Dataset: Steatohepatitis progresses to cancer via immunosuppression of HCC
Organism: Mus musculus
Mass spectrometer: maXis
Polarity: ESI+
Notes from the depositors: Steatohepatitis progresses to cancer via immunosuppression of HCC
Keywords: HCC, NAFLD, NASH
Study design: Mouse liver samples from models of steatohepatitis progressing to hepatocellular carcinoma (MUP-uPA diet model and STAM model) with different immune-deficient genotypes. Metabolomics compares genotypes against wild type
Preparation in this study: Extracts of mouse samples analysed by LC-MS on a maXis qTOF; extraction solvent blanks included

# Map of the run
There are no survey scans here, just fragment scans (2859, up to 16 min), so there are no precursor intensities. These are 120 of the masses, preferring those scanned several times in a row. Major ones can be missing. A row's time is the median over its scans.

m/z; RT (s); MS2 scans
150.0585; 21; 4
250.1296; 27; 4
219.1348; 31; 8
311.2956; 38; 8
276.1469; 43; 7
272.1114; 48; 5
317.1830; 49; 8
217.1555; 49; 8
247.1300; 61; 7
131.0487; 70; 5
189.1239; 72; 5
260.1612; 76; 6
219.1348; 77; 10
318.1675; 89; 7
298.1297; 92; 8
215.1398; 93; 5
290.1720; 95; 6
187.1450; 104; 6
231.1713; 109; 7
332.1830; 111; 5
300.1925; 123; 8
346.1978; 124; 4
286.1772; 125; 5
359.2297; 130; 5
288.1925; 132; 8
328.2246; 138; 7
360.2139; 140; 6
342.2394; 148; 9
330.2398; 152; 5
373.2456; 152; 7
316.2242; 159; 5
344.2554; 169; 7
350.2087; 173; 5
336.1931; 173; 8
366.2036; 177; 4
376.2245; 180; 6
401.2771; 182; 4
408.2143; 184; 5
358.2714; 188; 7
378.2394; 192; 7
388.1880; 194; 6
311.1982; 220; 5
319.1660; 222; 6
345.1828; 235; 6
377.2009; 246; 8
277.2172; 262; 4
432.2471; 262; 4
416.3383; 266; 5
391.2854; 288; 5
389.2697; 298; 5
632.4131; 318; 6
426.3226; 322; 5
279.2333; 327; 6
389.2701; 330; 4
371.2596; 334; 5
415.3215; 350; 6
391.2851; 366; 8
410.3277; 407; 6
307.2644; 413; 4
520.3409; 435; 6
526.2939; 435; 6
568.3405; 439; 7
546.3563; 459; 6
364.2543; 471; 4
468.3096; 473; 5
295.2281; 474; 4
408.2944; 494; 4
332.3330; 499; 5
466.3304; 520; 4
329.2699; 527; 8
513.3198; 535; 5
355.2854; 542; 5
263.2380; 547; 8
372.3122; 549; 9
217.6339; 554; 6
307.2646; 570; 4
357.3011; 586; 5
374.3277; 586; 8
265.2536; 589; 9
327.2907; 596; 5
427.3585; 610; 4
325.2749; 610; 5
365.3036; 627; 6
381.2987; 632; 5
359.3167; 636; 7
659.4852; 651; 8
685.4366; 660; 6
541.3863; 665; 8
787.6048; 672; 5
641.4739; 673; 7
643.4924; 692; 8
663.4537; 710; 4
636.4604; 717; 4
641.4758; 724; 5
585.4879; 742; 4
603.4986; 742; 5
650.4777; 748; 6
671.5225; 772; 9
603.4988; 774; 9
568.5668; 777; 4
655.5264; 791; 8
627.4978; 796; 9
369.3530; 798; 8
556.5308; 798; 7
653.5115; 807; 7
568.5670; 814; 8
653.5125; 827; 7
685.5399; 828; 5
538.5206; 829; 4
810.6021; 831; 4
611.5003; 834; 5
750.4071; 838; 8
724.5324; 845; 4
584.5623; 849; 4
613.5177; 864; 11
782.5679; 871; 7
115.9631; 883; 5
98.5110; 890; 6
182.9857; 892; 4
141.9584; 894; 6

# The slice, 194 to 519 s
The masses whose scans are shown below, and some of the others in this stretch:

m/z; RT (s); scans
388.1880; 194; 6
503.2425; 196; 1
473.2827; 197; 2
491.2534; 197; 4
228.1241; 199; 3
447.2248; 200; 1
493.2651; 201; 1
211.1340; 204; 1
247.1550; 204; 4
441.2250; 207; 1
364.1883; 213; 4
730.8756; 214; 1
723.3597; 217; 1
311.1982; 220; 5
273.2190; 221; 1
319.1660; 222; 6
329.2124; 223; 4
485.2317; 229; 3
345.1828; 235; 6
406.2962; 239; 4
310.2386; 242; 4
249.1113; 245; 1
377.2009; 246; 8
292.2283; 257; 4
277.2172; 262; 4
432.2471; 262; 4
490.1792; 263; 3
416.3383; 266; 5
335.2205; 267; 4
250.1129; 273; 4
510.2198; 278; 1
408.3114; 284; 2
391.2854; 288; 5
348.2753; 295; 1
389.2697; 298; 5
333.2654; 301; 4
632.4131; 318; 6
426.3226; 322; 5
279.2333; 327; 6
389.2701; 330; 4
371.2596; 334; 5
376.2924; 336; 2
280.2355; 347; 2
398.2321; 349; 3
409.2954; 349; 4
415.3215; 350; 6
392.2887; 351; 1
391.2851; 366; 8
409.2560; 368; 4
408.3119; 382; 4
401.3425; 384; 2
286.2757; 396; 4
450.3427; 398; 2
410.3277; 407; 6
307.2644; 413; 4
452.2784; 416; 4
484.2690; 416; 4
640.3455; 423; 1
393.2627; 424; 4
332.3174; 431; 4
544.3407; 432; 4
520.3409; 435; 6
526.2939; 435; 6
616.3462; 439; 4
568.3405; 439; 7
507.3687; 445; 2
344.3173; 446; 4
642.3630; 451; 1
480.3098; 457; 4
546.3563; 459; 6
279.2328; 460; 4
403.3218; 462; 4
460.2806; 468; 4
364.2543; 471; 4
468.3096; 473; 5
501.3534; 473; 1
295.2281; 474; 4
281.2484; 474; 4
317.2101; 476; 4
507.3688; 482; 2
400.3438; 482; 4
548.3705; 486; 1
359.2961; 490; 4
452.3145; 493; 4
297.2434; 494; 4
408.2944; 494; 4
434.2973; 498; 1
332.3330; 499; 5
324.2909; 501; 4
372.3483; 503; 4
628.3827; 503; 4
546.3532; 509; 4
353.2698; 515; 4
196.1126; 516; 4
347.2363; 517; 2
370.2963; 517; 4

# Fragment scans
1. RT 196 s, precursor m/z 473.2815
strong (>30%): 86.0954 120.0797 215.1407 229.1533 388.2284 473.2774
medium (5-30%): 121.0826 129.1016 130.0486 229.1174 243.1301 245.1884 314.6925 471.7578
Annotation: Ion C22H41N4O5S+, likely [M+H]+ of C22H40N4O5S; structure open. This scan alone may not settle the call. Confidence 0.80.
Annotated peaks:
86.0954 C5H12N+
120.0797 C8H10N+
129.1016 C6H13N2O+
215.1407 C13H17N3+•
229.1174 C10H17N2O4+
229.1533 C11H21N2O3+
473.2774 C22H41N4O5S+ precursor

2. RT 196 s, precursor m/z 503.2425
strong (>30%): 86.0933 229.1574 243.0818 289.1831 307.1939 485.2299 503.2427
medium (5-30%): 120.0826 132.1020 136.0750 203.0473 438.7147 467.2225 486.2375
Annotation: Precursor loses H2O to 485.2299. Small ions: 132.1020 C6H14NO2+. Candidate ion formulas, none certain: C23H39N2O8S+ 0.39.

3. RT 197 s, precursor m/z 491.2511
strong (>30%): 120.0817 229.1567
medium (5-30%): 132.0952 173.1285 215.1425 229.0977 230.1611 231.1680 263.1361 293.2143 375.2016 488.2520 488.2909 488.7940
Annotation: Best ion formula, uncertain: C24H35N4O7+. Confidence 0.57.
Annotated peaks:
173.1285 C8H17N2O2+
215.1425 C15H19O+
229.0977 C13H13N2O2+
229.1567 C14H19N3+•
293.2143 C21H27N+•
375.2016 C19H27N4O4+ (C5H8O3 lost)

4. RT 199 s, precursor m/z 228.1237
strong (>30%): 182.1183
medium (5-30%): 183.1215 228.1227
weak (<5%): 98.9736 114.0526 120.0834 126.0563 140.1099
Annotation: The ion is C11H18NO4+. This scan alone may not settle the call.

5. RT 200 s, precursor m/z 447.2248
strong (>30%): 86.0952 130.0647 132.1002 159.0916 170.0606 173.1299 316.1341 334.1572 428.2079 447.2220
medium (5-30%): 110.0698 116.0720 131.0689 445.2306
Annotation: Best ion formula, uncertain: C22H31N4O6+. Confidence 0.58.
Annotated peaks:
130.0647 C9H8N+
159.0916 C10H11N2+
170.0606 C11H8NO+
316.1341 C21H18NO2+
447.2220 C22H31N4O6+ precursor
Possible structures for C22H30N4O6 [M+H]+ (probability):
CCC(C)C(NC(=O)C(CCC(=O)O)NC(=O)C(N)Cc1c[nH]c2ccccc12)C(=O)O: 0.11
CC(C)CC(NC(=O)C(CCC(=O)O)NC(=O)C(N)Cc1c[nH]c2ccccc12)C(=O)O: 0.06
CC(C)CC(NC(=O)C(Cc1c[nH]c2ccccc12)NC(=O)C(N)CCC(=O)O)C(=O)O: 0.05
CCC(C)C(NC(=O)C(Cc1c[nH]c2ccccc12)NC(=O)C(N)CCC(=O)O)C(=O)O: 0.04
other: 0.74

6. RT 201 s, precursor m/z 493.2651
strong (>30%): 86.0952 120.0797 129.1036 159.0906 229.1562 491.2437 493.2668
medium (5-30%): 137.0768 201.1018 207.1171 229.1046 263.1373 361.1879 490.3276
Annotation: Ion C22H38N4NaO7+, likely [M+Na]+ of C22H38N4O7; structure open. This ion alone may not settle the call. Confidence 0.81.
Annotated peaks:
120.0797 C8H10N+
159.0906 C10H11N2+
201.1018 C12H13N2O+
207.1171 C16H15+
229.1562 C14H22NaO+
493.2668 C22H38N4NaO7+ precursor

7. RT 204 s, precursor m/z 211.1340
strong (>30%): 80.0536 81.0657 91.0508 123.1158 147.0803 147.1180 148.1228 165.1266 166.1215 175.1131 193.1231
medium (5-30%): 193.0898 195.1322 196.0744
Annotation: Best ion formula, uncertain: C12H19O3+.

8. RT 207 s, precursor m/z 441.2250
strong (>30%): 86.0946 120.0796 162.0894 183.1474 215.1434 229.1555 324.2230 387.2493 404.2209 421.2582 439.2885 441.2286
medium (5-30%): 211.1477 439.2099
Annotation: Small ions: 120.0796 C8H10N+. Possible markers: 120.0796 (phenylalanine immonium).

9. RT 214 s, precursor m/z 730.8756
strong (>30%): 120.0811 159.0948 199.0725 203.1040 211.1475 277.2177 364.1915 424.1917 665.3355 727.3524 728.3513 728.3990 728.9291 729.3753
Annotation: Small ions: 120.0811 C8H10N+. Possible markers: 120.0811 (phenylalanine immonium).

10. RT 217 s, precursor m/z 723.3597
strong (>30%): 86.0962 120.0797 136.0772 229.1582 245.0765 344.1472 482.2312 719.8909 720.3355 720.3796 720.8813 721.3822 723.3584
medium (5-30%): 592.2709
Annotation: Small ions: 120.0797 C8H10N+, 86.0962 C5H12N+. Possible markers: 120.0797 (phenylalanine immonium), 86.0962 (leucine or isoleucine immonium).

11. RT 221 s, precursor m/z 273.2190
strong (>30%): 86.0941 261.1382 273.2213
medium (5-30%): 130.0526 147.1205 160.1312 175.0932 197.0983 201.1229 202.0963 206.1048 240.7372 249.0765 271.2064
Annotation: No confident match or formula.

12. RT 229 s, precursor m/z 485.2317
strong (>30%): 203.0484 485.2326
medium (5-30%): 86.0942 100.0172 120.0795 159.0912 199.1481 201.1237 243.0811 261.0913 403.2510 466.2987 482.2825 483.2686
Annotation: Small ions: 159.0912 C10H11N2+.

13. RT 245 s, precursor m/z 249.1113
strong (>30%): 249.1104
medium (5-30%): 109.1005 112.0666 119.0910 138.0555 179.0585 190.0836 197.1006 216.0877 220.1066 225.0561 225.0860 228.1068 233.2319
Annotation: Small ions: 109.1005 C8H13+.

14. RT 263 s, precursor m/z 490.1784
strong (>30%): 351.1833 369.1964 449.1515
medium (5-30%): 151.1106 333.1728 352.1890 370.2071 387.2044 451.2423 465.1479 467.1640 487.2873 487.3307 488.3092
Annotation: Candidate ion formulas, none certain: C25H27F3N3O2S+ 0.60. Top candidate: [M+H]+ of C25H26F3N3O2S. Under C25H27F3N3O2S+: peaks explained: 449.1515 C23H24F3N2O2S+, 369.1964 C22H26FN2O2+, 151.1106 C10H15O+.

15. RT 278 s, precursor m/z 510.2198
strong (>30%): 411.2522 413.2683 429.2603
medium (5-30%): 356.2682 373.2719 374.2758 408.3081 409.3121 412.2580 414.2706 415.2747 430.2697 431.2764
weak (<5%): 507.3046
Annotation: Best ion formula, uncertain: C24H38NaO8S+. The selected precursor is its M+1 isotope peak.

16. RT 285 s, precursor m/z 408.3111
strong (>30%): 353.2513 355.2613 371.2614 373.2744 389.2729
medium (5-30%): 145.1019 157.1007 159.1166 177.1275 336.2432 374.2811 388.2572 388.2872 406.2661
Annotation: Ion C24H42NO4+, likely [M+NH4]+ of C24H38O4; structure open.

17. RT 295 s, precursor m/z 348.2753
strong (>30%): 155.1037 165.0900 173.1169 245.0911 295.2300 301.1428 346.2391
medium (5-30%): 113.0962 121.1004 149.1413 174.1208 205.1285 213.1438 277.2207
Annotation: Best ion formula, uncertain: C18H38NO5+. Much of the strong signal is not assigned to this ion.

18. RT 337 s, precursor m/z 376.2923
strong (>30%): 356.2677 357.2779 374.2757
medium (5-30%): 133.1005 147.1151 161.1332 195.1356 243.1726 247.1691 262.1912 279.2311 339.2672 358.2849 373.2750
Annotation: Best ion formula, uncertain: C24H39O3+. The selected precursor is its M+1 isotope peak.

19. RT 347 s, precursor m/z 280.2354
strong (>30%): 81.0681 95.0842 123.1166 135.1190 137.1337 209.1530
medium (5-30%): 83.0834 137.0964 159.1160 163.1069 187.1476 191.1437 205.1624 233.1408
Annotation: Best ion formula, uncertain: C18H31O2+. The selected precursor is its M+1 isotope peak.

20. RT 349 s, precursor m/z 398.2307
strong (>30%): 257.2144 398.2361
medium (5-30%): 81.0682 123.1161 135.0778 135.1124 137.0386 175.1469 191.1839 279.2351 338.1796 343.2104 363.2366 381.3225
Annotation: Small ions: 135.1124 C5H15N2O2+, 123.1161 C9H15+.

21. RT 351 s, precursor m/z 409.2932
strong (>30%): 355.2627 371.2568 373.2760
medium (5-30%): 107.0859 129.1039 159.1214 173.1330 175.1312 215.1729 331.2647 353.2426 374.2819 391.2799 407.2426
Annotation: Precursor loses H2O to 391.2799. Small ions: 173.1330 C13H17+, 107.0859 C8H11+.

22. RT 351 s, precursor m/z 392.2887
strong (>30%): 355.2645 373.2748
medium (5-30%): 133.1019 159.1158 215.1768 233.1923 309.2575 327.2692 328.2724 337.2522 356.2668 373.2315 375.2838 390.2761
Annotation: Best ion formula, uncertain: C24H39O4+. The selected precursor is its M+1 isotope peak.

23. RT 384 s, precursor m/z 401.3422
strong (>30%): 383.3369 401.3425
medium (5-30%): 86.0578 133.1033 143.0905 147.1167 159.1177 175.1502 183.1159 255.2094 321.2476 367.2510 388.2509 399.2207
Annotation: Best ion formula, uncertain: C27H45O2+. Much of the strong signal is not assigned to this ion.

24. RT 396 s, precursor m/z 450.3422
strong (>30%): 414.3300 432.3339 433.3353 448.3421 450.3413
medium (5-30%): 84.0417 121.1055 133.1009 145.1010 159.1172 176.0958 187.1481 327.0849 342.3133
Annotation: Small ions: 159.1172 C12H15+, 145.1010 C11H13+, 133.1009 C10H13+.

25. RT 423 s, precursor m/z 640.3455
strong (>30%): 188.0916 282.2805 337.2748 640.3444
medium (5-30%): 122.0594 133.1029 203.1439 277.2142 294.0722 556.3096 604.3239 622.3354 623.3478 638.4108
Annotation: Best ion formula, uncertain: C29H55NO12P+. This scan alone may not settle the call.

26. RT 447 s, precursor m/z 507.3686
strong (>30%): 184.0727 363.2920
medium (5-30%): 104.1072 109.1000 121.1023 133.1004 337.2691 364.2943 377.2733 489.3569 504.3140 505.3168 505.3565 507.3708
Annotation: Precursor loses H2O to 489.3569. Small ions: 133.1004 C10H13+, 109.1000 C8H13+, 104.1072 C5H14NO+. Possible markers: 104.1072 (choline).

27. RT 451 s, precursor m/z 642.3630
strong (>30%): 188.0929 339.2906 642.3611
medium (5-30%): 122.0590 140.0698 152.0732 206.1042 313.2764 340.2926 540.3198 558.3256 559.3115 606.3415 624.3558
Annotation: Precursor loses 2 H2O to 606.3415.

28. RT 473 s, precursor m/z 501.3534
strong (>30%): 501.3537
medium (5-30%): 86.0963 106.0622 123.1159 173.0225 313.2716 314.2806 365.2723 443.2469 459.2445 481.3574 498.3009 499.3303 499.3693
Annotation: Small ions: 123.1159 C9H15+, 86.0963 C5H12N+. Possible markers: 86.0963 (leucine or isoleucine immonium).

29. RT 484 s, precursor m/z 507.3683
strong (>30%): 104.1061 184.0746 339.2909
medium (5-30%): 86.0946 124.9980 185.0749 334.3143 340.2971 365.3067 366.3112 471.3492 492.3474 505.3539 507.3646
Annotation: Best ion formula, uncertain: C26H53NO6P+. The selected precursor is its M+1 isotope peak. Confidence 0.66.

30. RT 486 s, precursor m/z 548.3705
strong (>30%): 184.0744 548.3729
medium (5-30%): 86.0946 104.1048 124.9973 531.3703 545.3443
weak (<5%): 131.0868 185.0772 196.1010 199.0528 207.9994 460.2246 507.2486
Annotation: Tentatively the lipid LPC 20:2 (C28H54NO7P, [M+H]+). Confidence 0.58.
Annotated peaks:
207.9994 C5H7NO6P+
548.3729 C28H55NO7P+ precursor

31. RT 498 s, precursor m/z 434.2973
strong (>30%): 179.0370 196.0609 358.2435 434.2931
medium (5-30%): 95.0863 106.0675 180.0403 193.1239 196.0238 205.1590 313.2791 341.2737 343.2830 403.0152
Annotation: Best ion formula, uncertain: C22H44NO5S+. This scan alone may not settle the call.

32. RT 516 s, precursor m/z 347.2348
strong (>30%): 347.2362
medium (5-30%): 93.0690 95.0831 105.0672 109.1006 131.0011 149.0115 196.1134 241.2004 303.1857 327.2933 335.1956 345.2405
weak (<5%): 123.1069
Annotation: Small ions: 109.1006 C8H13+, 93.0690 C7H9+.

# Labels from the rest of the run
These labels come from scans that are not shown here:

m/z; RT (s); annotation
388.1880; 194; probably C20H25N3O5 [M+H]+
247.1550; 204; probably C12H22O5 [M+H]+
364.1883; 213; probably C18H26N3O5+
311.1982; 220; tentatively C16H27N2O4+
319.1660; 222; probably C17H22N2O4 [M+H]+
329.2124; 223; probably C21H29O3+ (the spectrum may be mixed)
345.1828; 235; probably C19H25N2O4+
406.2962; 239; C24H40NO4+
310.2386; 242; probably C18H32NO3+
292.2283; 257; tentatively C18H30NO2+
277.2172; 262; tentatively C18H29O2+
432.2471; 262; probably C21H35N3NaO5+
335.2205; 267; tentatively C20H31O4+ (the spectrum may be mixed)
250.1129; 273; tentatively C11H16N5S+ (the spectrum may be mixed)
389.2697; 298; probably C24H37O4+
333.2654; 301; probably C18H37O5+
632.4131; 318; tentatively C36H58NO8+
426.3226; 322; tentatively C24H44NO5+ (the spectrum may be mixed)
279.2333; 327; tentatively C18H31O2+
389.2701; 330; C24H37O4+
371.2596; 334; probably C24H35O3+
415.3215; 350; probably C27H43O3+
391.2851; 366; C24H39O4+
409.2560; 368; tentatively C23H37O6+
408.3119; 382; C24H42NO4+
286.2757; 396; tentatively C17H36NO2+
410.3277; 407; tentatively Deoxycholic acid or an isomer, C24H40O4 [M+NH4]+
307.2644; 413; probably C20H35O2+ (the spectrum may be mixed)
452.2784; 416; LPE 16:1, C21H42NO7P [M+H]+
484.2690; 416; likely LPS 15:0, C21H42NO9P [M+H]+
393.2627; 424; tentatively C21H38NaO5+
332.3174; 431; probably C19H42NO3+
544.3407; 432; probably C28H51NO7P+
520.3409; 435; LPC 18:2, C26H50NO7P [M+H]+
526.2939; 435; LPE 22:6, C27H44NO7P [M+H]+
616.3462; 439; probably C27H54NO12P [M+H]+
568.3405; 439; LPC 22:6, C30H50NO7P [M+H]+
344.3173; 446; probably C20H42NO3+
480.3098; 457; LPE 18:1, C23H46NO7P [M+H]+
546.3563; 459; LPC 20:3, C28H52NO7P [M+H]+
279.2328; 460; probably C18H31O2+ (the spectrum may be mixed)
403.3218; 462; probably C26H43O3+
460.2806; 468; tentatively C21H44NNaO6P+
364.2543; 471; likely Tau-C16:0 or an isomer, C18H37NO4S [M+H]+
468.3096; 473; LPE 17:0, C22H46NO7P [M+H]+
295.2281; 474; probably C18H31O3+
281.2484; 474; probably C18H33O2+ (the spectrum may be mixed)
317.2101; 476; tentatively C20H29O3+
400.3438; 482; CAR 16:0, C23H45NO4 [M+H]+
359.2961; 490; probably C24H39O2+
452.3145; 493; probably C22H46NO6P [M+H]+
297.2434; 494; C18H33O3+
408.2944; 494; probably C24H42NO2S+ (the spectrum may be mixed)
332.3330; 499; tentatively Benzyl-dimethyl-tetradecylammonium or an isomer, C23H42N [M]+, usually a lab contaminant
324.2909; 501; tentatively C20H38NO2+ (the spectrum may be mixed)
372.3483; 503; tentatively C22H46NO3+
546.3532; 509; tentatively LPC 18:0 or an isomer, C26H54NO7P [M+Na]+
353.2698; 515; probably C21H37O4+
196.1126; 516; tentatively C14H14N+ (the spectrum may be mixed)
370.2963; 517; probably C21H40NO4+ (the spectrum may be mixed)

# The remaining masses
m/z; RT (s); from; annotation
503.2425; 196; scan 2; unlabelled
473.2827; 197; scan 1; probably C22H40N4O5S [M+H]+
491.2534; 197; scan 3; tentatively C24H35N4O7+
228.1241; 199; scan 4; probably C11H18NO4+
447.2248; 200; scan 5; tentatively C22H31N4O6+
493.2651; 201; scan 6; probably C22H38N4O7 [M+Na]+
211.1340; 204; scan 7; tentatively C12H19O3+
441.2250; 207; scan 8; unlabelled
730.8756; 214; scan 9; unlabelled
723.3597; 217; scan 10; unlabelled
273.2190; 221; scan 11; unlabelled
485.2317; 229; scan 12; unlabelled
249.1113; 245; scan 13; unlabelled
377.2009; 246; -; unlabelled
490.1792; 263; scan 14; unlabelled
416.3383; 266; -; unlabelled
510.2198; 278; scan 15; perhaps an isotope peak of C24H38NaO8S+
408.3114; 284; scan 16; probably C24H38O4 [M+NH4]+
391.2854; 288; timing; probably [M+H]+ of the molecule that gives 408.3114 (C24H38O4)
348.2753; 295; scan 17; tentatively C18H38NO5+ (the spectrum may be mixed)
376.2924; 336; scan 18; perhaps an isotope peak of C24H39O3+
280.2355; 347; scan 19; perhaps an isotope peak of C18H31O2+
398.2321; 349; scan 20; unlabelled
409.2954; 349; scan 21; unlabelled
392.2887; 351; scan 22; perhaps an isotope peak of C24H39O4+
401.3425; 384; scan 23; tentatively C27H45O2+ (the spectrum may be mixed)
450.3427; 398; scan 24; unlabelled
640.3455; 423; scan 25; tentatively C29H55NO12P+
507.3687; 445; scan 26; unlabelled
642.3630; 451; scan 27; unlabelled
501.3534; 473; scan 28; unlabelled
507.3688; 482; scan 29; perhaps an isotope peak of C26H53NO6P+
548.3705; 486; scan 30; tentatively LPC 20:2, C28H54NO7P [M+H]+
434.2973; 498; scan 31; tentatively C22H44NO5S+
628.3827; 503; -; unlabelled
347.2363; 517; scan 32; unlabelled

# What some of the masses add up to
- At 284 s, 2 masses probably come from one molecule, C24H38O4: 408.3114 [M+NH4]+ and 391.2854 [M+H]+.